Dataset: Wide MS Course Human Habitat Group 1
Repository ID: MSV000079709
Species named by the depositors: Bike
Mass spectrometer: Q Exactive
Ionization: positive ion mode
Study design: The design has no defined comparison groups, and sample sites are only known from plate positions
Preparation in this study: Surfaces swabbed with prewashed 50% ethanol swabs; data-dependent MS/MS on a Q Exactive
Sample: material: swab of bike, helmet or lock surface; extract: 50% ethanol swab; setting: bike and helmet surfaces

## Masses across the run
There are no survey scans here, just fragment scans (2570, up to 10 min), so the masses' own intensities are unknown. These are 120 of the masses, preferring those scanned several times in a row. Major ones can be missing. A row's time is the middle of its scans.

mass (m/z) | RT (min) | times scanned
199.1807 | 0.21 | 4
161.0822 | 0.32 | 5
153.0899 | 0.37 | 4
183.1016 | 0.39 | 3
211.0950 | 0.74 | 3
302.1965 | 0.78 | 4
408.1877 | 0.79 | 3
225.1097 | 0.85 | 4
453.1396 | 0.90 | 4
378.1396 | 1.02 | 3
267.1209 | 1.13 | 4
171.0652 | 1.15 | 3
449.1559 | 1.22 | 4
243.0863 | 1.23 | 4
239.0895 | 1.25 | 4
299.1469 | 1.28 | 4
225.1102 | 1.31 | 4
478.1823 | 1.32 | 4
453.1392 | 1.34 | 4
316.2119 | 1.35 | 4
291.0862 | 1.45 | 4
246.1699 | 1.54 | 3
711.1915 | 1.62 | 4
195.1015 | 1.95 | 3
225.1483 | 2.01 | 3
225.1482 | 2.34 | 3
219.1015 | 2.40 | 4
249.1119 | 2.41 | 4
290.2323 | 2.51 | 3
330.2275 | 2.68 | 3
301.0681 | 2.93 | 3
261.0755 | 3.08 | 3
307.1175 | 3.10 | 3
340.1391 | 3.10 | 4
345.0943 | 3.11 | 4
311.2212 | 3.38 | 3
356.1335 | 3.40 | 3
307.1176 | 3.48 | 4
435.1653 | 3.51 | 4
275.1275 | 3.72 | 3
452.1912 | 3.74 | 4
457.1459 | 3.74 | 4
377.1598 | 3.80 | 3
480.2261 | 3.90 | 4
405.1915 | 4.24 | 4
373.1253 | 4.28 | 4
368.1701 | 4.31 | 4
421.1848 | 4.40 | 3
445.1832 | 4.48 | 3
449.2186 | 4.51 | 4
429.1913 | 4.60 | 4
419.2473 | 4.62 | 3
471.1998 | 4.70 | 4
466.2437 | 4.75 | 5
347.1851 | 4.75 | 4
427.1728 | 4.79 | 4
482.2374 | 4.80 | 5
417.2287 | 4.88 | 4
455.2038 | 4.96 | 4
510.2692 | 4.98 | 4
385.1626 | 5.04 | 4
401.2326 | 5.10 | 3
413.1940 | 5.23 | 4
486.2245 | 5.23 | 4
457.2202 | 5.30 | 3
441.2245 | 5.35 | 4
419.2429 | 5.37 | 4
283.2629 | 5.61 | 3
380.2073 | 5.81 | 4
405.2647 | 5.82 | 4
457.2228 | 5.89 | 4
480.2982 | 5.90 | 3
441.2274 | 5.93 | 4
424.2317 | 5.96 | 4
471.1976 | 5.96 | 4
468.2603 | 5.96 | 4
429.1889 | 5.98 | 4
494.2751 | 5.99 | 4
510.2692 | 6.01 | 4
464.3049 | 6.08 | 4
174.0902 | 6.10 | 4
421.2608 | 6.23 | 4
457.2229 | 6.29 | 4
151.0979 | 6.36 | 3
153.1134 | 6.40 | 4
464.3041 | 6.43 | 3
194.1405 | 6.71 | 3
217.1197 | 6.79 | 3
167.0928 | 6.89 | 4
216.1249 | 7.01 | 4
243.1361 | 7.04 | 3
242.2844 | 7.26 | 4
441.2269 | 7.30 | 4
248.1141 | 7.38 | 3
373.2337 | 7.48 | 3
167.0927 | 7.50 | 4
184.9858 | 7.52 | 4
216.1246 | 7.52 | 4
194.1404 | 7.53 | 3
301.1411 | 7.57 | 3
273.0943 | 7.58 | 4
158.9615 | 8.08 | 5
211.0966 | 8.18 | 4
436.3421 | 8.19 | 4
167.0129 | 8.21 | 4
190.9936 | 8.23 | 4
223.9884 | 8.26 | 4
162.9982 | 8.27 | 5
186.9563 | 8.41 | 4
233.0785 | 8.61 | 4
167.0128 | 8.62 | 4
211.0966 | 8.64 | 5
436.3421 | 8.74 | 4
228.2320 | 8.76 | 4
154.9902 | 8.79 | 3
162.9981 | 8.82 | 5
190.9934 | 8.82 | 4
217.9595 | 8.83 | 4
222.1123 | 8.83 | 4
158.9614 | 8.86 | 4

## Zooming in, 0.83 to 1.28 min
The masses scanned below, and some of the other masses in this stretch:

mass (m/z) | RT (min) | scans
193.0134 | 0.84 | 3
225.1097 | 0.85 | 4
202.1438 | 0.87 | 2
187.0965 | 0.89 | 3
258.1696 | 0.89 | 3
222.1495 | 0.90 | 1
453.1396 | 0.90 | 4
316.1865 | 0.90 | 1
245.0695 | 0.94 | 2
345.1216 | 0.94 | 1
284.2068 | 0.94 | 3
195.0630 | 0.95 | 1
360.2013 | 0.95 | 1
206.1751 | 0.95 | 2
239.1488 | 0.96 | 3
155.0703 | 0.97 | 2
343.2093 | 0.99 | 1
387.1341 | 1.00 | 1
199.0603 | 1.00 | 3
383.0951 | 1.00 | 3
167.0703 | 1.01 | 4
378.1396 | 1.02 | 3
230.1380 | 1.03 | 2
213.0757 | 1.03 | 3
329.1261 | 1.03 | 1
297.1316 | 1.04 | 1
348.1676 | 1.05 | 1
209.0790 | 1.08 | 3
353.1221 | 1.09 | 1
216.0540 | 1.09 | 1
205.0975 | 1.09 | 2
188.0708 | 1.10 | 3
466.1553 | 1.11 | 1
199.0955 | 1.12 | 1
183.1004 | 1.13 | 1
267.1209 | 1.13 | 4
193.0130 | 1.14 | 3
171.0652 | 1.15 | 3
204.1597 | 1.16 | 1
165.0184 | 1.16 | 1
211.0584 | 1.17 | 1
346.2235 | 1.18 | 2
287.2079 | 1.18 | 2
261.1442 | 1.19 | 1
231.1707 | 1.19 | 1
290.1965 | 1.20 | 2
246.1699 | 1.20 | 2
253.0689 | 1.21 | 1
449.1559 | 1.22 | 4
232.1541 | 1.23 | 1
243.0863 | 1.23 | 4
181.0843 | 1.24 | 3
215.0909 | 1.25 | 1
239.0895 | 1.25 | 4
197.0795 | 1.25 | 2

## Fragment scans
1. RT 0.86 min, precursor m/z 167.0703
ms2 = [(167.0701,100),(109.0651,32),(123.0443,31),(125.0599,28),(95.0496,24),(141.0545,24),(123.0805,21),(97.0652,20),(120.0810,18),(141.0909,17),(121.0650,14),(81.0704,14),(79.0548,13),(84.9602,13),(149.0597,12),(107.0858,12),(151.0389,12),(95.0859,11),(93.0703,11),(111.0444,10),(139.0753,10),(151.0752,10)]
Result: Level 4: C9H11O3+.
Assigned peaks:
- 79.0548 = C6H7+
- 81.0704 = C6H9+
- 93.0703 = C7H9+
- 95.0496 = C6H7O+
- 95.0859 = C7H11+
- 97.0652 = C6H9O+
- 109.0651 = C7H9O+
- 111.0444 = C6H7O2+
- 121.0650 = C8H9O+
- 123.0443 = C7H7O2+
- 125.0599 = C7H9O2+
- 139.0753 = C8H11O2+
- 141.0545 = C7H9O3+
- 149.0597 = C9H9O2+
- 151.0389 = C8H7O3+
- 167.0701 = C9H11O3+ precursor

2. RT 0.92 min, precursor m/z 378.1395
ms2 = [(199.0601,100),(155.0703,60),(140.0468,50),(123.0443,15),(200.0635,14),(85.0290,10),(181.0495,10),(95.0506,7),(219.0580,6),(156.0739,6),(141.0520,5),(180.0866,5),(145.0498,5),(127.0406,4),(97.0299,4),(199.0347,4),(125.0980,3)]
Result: [M+NH4]+ of C15H20O10: Glucosyringic acid, COc1cc(C(=O)O)cc(OC)c1OC1OC(CO)C(O)C(O)C1O, or an isomer much like it. Likely class: Tannins.
Assigned peaks:
- 85.0290 = C4H5O2+
- 123.0443 = C7H7O2+
- 140.0468 = C7H8O3+•
- 145.0498 = C6H9O4+
- 155.0703 = C8H11O3+
- 180.0866 = C6H14NO5+
- 181.0495 = C9H9O4+
- 199.0601 = C9H11O5+
Candidates for C15H20O10 [M+NH4]+, with the chance of each:
- Glucosyringic acid, COc1cc(C(=O)O)cc(OC)c1OC1OC(CO)C(O)C(O)C1O 0.40
- Benzoic acid + 1O, 2MeO, O-Hex, COc1cc(C(=O)OC2OC(CO)C(O)C(O)C2O)cc(OC)c1O 0.12
- something else 0.48

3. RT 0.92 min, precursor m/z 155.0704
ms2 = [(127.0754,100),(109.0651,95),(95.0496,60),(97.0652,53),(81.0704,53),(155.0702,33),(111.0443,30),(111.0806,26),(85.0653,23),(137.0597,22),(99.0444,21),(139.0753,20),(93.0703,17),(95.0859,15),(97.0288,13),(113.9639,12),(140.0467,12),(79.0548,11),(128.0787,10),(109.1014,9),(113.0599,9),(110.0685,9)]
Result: The ion is C8H11O3+. Possibly formed in the source.
Assigned peaks:
- 79.0548 = C6H7+
- 81.0704 = C6H9+
- 85.0653 = C5H9O+
- 93.0703 = C7H9+
- 95.0496 = C6H7O+
- 97.0288 = C5H5O2+
- 97.0652 = C6H9O+
- 99.0444 = C5H7O2+
- 109.0651 = C7H9O+
- 111.0443 = C6H7O2+
- 111.0806 = C7H11O+
- 113.0599 = C6H9O2+
- 127.0754 = C7H11O2+
- 137.0597 = C8H9O2+
- 140.0467 = C7H8O3+•
- 155.0702 = C8H11O3+ precursor

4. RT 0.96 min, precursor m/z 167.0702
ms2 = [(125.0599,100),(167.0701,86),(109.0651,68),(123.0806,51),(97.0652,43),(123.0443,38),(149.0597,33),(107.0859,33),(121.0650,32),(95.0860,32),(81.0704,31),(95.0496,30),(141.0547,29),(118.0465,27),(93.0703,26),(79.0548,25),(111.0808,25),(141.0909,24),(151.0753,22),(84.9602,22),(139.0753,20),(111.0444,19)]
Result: Formula only (level 4): ion C9H11O3+; adduct uncertain.
Assigned peaks:
- 79.0548 = C6H7+
- 81.0704 = C6H9+
- 93.0703 = C7H9+
- 95.0496 = C6H7O+
- 95.0860 = C7H11+
- 97.0652 = C6H9O+
- 109.0651 = C7H9O+
- 111.0444 = C6H7O2+
- 111.0808 = C7H11O+
- 121.0650 = C8H9O+
- 123.0443 = C7H7O2+
- 125.0599 = C7H9O2+
- 139.0753 = C8H11O2+
- 141.0547 = C7H9O3+
- 149.0597 = C9H9O2+
- 167.0701 = C9H11O3+ precursor

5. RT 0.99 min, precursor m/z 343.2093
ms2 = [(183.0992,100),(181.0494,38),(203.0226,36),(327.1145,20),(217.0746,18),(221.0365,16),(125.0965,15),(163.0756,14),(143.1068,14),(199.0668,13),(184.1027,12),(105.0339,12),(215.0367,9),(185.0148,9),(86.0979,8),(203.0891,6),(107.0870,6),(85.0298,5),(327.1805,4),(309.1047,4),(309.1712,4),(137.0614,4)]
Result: Ion formula probably C16H32NaO6+.
Assigned peaks:
- 105.0339 = C7H5O+
- 143.1068 = C8H15O2+
- 163.0756 = C10H11O2+
- 183.0992 = C8H16NaO3+
- 203.0891 = C7H16NaO5+

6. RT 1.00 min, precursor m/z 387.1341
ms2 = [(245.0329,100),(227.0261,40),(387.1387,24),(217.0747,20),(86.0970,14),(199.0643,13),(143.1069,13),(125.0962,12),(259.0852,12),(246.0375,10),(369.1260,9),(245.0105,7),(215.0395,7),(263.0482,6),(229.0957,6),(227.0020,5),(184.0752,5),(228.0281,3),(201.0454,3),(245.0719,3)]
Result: By mass alone: 143.1069 C8H15O2+, 86.0970 C5H12N+.

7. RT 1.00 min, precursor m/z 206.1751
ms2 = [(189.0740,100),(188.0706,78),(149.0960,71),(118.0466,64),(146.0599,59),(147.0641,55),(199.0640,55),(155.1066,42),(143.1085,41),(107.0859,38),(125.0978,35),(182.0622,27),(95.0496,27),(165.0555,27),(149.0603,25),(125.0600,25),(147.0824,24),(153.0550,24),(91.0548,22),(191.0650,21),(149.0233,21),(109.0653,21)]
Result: Ion formula probably C10H24NO3+. Some main peaks are unassigned, so the spectrum may be mixed.

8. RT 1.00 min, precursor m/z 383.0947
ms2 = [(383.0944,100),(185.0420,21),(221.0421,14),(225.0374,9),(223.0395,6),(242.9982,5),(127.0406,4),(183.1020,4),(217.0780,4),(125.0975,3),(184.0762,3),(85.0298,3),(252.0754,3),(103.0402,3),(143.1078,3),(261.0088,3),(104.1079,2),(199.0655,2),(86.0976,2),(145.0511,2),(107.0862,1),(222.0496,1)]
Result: Comes out with scan 2, and together they fit one molecule, C15H20O10, as [M+NH4]+ there and [M+Na]+ here. That would make the ion C15H20NaO10+.
Assigned peaks:
- 107.0862 = C8H11+
- 183.1020 = C10H15O3+
- 185.0420 = C6H10NaO5+
- 221.0421 = C9H10NaO5+
- 225.0374 = C8H10NaO6+
- 383.0944 = C15H20NaO10+ precursor
Candidates for C15H20O10 [M+Na]+, with the chance of each:
- Glucosyringic acid, COc1cc(C(=O)O)cc(OC)c1OC1OC(CO)C(O)C(O)C1O 0.06
- Benzoic acid + 1O, 2MeO, O-Hex, COc1cc(C(=O)OC2OC(CO)C(O)C(O)C2O)cc(OC)c1O 0.06
- something else 0.88

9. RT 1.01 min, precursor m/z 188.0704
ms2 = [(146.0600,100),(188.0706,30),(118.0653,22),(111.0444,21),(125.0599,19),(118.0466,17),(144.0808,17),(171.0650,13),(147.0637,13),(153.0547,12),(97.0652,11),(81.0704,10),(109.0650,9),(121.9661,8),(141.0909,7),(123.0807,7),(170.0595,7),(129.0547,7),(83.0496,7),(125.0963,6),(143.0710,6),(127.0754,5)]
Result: The ion is C11H10NO2+.
Assigned peaks:
- 83.0496 = C5H7O+
- 111.0444 = C6H7O2+
- 118.0653 = C8H8N+
- 144.0808 = C10H10N+
- 146.0600 = C9H8NO+
- 170.0595 = C11H8NO+
- 188.0706 = C11H10NO2+ precursor

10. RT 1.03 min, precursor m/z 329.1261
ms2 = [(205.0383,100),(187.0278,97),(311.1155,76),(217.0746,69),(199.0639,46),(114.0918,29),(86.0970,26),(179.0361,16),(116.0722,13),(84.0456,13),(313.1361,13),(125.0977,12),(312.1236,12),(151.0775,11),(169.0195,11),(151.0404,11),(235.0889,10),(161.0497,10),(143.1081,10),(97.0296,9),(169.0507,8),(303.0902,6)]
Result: Precursor loses H2O to 311.1155. By mass alone: 114.0918 C6H12NO+, 86.0970 C5H12N+. Often a marker: 86.0970 (leucine or isoleucine immonium); isomers are possible.

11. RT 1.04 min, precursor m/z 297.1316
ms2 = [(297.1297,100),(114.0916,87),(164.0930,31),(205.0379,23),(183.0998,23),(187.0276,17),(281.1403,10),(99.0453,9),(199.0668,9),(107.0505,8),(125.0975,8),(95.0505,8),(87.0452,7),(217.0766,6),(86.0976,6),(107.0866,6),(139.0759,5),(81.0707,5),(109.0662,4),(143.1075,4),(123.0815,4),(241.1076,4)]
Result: By mass alone: 164.0930 C7H10N5+, 139.0759 C8H11O2+, 114.0916 C6H12NO+.

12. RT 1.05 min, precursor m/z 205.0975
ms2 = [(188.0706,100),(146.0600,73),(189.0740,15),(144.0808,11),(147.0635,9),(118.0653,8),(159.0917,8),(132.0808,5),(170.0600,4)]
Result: [M+H]+ of Tryptophan (C11H12N2O2); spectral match. NC(Cc1c[nH]c2ccccc12)C(=O)O Could also be O=C(O)CNCc1c[nH]c2ccccc12.
Assigned peaks:
- 118.0653 = C8H8N+
- 132.0808 = C9H10N+
- 144.0808 = C10H10N+
- 146.0600 = C9H8NO+
- 159.0917 = C10H11N2+
- 170.0600 = C11H8NO+
- 188.0706 = C11H10NO2+

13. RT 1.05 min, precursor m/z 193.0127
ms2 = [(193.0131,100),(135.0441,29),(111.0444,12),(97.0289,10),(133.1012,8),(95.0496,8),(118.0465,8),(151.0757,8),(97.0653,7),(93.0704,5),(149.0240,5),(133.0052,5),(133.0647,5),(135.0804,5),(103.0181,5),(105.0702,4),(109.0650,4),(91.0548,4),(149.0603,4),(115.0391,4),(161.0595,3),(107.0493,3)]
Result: By mass alone: 115.0391 C5H7O3+, 97.0289 C5H5O2+.

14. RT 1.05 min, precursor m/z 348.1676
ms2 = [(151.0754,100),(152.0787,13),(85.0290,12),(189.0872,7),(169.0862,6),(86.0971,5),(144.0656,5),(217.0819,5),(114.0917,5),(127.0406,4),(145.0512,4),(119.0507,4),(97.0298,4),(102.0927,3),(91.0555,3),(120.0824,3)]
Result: By mass alone: 86.0971 C5H12N+, 85.0290 C4H5O2+.

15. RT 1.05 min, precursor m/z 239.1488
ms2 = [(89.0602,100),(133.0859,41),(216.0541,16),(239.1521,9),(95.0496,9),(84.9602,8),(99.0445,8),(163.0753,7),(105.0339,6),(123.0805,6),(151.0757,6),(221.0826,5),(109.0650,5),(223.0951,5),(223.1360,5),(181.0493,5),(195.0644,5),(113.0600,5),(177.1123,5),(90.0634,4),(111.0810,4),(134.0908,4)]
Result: The ion is C10H23O6+. Possibly formed in the source.
Assigned peaks:
- 89.0602 = C4H9O2+
- 95.0496 = C6H7O+
- 99.0445 = C5H7O2+
- 105.0339 = C7H5O+
- 109.0650 = C7H9O+
- 111.0810 = C7H11O+
- 113.0600 = C6H9O2+
- 133.0859 = C6H13O3+
- 151.0757 = C9H11O2+
- 177.1123 = C8H17O4+

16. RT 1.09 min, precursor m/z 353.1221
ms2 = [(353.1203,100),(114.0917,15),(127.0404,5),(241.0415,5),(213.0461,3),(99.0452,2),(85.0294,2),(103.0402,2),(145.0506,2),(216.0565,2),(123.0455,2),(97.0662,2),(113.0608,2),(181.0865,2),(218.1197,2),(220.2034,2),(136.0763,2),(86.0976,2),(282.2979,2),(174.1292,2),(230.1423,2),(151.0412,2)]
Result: By mass alone: 136.0763 C8H10NO+, 114.0917 C6H12NO+.

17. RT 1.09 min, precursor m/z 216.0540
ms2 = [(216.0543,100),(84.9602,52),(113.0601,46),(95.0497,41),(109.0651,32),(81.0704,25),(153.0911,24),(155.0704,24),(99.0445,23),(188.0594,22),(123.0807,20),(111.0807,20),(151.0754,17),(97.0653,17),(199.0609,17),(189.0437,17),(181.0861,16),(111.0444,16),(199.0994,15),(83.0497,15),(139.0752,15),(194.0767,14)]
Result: Precursor loses HCN to 189.0437, CO to 188.0594. By mass alone: 155.0704 C8H11O3+, 113.0601 C6H9O2+, 111.0807 C7H11O+, 111.0444 C6H7O2+, 109.0651 C7H9O+, 99.0445 C5H7O2+, 97.0653 C6H9O+, 95.0497 C6H7O+, 83.0497 C5H7O+, 81.0704 C6H9+.

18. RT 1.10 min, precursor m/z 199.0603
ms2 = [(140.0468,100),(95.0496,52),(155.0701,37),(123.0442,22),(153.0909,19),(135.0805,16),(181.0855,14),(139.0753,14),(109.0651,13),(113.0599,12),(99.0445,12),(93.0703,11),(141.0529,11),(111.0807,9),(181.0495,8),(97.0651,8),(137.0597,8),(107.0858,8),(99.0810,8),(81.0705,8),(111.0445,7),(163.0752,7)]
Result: The ion is C9H11O5+. Likely class: Benzene and substituted derivatives.
Assigned peaks:
- 81.0705 = C6H9+
- 93.0703 = C7H9+
- 95.0496 = C6H7O+
- 97.0651 = C6H9O+
- 99.0445 = C5H7O2+
- 99.0810 = C6H11O+
- 109.0651 = C7H9O+
- 111.0445 = C6H7O2+
- 111.0807 = C7H11O+
- 113.0599 = C6H9O2+
- 123.0442 = C7H7O2+
- 137.0597 = C8H9O2+
- 140.0468 = C7H8O3+•
- 155.0701 = C8H11O3+
- 181.0495 = C9H9O4+

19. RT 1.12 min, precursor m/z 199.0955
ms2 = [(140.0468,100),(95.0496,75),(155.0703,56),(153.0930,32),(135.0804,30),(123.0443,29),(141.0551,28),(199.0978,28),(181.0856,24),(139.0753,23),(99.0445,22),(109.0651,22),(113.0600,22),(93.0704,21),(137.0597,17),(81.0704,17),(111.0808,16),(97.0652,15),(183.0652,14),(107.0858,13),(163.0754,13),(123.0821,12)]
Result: Ion C10H15O4+, likely [M+H]+ of C10H14O4; structure open. This scan alone may not settle the call.
Assigned peaks:
- 81.0704 = C6H9+
- 93.0704 = C7H9+
- 95.0496 = C6H7O+
- 97.0652 = C6H9O+
- 99.0445 = C5H7O2+
- 107.0858 = C8H11+
- 109.0651 = C7H9O+
- 111.0808 = C7H11O+
- 113.0600 = C6H9O2+
- 123.0443 = C7H7O2+
- 135.0804 = C9H11O+
- 137.0597 = C8H9O2+
- 139.0753 = C8H11O2+
- 140.0468 = C7H8O3+•
- 141.0551 = C7H9O3+
- 155.0703 = C8H11O3+
- 163.0754 = C10H11O2+
- 181.0856 = C10H13O3+
- 183.0652 = C9H11O4+
- 199.0978 = C10H15O4+ precursor

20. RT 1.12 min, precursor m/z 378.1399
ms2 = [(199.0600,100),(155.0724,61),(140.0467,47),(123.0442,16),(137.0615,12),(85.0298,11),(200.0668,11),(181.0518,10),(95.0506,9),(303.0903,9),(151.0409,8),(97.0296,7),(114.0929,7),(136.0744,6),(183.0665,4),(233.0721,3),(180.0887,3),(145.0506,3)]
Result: The ion is C15H24NO10+. Likely class: Tannins.
Assigned peaks:
- 123.0442 = C7H7O2+
- 140.0467 = C7H8O3+•
- 155.0724 = C11H9N+•
- 181.0518 = C12H7NO+•
- 199.0600 = C9H11O5+

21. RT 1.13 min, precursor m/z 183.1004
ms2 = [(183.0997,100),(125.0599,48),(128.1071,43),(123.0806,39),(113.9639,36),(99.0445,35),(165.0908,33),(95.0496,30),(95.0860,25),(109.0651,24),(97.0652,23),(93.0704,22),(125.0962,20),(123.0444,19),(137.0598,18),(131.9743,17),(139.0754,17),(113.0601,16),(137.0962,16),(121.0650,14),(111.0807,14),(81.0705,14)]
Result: The ion is C6H11N6O+.

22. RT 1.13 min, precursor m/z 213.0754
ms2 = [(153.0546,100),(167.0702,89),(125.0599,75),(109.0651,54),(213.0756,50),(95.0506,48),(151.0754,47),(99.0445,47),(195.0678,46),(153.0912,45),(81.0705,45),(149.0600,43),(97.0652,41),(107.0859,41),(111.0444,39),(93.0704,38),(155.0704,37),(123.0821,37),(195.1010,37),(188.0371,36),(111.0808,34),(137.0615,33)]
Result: The ion is C10H13O5+.
Assigned peaks:
- 81.0705 = C6H9+
- 93.0704 = C7H9+
- 97.0652 = C6H9O+
- 99.0445 = C5H7O2+
- 107.0859 = C8H11+
- 109.0651 = C7H9O+
- 111.0444 = C6H7O2+
- 111.0808 = C7H11O+
- 125.0599 = C7H9O2+
- 149.0600 = C9H9O2+
- 151.0754 = C9H11O2+
- 153.0546 = C8H9O3+
- 155.0704 = C8H11O3+
- 167.0702 = C9H11O3+
- 213.0756 = C10H13O5+ precursor

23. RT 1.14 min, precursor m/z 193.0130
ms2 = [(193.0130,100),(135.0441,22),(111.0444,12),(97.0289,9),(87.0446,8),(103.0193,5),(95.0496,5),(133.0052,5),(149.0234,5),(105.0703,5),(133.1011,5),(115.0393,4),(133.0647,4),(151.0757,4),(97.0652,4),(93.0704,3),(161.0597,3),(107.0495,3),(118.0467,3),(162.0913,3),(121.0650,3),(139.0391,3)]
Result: Ion formula probably C9H5O5+. This spectrum alone may not be enough to confirm it.

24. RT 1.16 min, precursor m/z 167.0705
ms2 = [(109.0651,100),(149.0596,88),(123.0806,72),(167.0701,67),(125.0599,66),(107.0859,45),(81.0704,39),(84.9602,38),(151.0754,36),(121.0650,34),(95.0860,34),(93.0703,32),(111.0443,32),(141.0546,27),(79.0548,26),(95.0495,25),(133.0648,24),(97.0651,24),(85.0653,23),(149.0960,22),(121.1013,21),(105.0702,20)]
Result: The ion is C9H11O3+.
Assigned peaks:
- 79.0548 = C6H7+
- 81.0704 = C6H9+
- 85.0653 = C5H9O+
- 93.0703 = C7H9+
- 95.0495 = C6H7O+
- 95.0860 = C7H11+
- 97.0651 = C6H9O+
- 105.0702 = C8H9+
- 109.0651 = C7H9O+
- 111.0443 = C6H7O2+
- 121.0650 = C8H9O+
- 125.0599 = C7H9O2+
- 141.0546 = C7H9O3+
- 149.0596 = C9H9O2+
- 167.0701 = C9H11O3+ precursor

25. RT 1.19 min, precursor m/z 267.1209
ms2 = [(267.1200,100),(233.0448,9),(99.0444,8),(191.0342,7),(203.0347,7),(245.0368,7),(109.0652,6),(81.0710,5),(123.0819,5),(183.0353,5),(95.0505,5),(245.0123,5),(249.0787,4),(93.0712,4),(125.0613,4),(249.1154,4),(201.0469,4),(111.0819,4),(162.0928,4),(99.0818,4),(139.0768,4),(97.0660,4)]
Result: Ion formula probably C12H20NaO5+. This scan alone may not settle the call.

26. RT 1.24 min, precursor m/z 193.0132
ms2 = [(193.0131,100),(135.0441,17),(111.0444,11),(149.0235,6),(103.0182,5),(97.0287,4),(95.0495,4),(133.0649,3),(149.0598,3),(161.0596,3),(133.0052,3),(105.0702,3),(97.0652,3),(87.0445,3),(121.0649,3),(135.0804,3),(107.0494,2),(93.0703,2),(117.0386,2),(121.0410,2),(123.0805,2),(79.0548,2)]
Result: Ion formula probably C9H5O5+. This spectrum alone may not be enough to confirm it.

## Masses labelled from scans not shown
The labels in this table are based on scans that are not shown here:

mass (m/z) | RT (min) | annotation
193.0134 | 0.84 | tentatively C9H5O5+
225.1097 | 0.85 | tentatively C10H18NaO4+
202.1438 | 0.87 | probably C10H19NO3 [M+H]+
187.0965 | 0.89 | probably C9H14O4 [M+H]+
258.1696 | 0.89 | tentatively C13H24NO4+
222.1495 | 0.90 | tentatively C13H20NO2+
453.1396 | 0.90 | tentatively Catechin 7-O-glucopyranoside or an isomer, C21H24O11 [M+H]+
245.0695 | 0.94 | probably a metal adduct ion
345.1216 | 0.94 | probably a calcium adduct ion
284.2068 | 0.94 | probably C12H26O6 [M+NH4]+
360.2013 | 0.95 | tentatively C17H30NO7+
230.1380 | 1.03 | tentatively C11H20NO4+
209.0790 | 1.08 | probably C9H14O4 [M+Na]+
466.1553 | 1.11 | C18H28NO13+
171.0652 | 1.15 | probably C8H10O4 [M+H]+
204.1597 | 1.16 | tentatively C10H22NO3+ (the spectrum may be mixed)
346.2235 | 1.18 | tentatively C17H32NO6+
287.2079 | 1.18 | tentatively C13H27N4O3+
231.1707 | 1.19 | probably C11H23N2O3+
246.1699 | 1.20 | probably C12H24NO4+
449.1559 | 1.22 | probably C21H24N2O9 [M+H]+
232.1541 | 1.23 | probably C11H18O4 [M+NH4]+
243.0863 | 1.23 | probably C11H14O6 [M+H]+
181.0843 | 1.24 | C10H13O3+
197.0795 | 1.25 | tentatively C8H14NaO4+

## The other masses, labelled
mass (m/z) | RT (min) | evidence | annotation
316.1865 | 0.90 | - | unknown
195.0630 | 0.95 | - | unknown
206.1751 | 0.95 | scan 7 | tentatively C10H24NO3+ (the spectrum may be mixed)
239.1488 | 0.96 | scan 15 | C10H23O6+
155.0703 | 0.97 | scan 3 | C8H11O3+
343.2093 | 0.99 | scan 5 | tentatively C16H32NaO6+
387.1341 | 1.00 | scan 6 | unknown
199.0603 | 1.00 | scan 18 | C9H11O5+
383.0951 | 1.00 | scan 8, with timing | probably [M+Na]+ of the molecule that gives 378.1396 (Glucosyringic acid or an isomer)
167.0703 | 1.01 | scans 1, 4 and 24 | C9H11O3+
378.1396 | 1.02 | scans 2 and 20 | Glucosyringic acid or an isomer, C15H20O10 [M+NH4]+
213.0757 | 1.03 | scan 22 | C10H13O5+
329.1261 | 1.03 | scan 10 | unknown
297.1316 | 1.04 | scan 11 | unknown
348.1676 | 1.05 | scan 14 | unknown
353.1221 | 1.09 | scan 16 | unknown
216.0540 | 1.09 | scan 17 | unknown
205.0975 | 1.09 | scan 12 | putatively Tryptophan or an isomer, C11H12N2O2 [M+H]+
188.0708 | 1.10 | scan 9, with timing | probably [M+H-NH3]+ of the molecule that gives 205.0975 (putatively Tryptophan or an isomer)
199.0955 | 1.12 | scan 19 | probably C10H14O4 [M+H]+
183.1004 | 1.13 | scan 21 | probably C6H11N6O+
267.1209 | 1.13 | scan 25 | tentatively C12H20NaO5+
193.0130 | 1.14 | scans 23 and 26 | tentatively C9H5O5+
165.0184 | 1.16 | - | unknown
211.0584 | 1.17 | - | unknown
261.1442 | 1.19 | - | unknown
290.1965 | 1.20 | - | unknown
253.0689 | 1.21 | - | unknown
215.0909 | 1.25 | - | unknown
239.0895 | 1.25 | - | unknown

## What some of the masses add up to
- At 1.02 min, 2 masses probably come from one molecule, Glucosyringic acid or an isomer (C15H20O10): 378.1396 [M+NH4]+ and 383.0951 [M+Na]+.
- At 1.09 min, 2 masses probably come from one molecule, putatively Tryptophan or an isomer (C11H12N2O2): 205.0975 [M+H]+ and 188.0708 [M+H-NH3]+.